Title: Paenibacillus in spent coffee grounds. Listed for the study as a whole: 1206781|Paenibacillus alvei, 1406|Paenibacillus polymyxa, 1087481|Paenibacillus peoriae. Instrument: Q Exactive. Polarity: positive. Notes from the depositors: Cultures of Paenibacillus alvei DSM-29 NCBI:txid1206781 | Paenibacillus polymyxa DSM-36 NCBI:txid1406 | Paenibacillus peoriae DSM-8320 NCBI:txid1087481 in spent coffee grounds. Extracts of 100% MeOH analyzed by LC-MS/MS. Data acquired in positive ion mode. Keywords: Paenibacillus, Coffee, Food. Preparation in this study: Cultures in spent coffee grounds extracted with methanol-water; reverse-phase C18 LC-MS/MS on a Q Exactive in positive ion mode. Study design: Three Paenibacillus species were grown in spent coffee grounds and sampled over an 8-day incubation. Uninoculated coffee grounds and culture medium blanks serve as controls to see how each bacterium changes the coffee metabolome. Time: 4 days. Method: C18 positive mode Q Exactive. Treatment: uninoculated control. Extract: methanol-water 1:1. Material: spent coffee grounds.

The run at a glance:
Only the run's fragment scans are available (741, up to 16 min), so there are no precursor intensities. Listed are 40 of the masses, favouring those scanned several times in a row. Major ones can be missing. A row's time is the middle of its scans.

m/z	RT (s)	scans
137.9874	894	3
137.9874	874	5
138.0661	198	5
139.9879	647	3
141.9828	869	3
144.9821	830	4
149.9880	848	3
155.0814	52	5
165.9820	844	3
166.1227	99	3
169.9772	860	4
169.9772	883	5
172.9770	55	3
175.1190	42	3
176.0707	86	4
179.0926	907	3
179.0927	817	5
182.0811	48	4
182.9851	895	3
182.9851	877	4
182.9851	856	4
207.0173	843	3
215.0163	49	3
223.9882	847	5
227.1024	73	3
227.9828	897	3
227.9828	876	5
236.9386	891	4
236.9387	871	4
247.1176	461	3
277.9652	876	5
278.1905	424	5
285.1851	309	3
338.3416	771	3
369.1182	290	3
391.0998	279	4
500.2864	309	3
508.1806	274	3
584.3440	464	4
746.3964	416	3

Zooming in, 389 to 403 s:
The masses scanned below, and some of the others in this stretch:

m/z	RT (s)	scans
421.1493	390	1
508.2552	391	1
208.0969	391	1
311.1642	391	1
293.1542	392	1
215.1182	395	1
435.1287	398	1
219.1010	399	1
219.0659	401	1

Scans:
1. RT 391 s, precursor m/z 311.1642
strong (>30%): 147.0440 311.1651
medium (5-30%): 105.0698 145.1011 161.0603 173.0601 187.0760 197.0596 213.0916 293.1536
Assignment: Composition C20H23O3+; not identified further.
Peak formulas, by exact mass: 311.1651 = C20H23O3+ precursor | 293.1536 = C20H21O2+ | 213.0916 = C14H13O2+ | 197.0596 = C13H9O2+ | 187.0760 = C12H11O2+ | 173.0601 = C11H9O2+ | 161.0603 = C10H9O2+ | 147.0440 = C9H7O2+ | 145.1011 = C11H13+ | 105.0698 = C8H9+

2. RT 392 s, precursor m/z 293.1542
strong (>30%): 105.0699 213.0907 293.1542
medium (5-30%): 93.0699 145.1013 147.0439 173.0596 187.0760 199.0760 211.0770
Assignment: Tentative composition C20H21O2+.
Peak formulas, by exact mass: 293.1542 = C20H21O2+ precursor | 213.0907 = C14H13O2+ | 199.0760 = C13H11O2+ | 187.0760 = C12H11O2+ | 173.0596 = C11H9O2+ | 147.0439 = C9H7O2+ | 145.1013 = C11H13+ | 105.0699 = C8H9+ | 93.0699 = C7H9+

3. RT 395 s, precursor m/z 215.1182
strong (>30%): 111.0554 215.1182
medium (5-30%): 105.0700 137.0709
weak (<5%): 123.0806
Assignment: Composition C13H15N2O+; not identified further.
Peak formulas, by exact mass: 215.1182 = C13H15N2O+ precursor | 137.0709 = C7H9N2O+ | 123.0806 = C8H11O+ | 111.0554 = C5H7N2O+ | 105.0700 = C8H9+

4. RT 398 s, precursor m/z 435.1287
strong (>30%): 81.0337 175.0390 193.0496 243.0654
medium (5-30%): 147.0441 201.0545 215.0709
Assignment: Composition C21H23O10+; not identified further.
Peak formulas, by exact mass: 243.0654 = C14H11O4+ | 215.0709 = C13H11O3+ | 201.0545 = C12H9O3+ | 193.0496 = C10H9O4+ | 175.0390 = C10H7O3+ | 147.0441 = C9H7O2+ | 81.0337 = C5H5O+

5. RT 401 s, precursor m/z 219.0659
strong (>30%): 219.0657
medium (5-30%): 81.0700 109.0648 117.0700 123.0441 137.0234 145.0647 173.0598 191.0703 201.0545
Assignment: Composition C12H11O4+; not identified further.
Peak formulas, by exact mass: 219.0657 = C12H11O4+ precursor | 201.0545 = C12H9O3+ | 191.0703 = C11H11O3+ | 173.0598 = C11H9O2+ | 145.0647 = C10H9O+ | 137.0234 = C7H5O3+ | 123.0441 = C7H7O2+ | 117.0700 = C9H9+

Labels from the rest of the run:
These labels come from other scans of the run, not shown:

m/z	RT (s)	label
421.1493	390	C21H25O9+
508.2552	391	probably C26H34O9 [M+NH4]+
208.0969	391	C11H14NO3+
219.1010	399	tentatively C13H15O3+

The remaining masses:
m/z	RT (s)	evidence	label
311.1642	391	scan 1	C20H23O3+
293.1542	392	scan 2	tentatively C20H21O2+
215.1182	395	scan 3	C13H15N2O+
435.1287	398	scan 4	C21H23O10+
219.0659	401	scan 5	C12H11O4+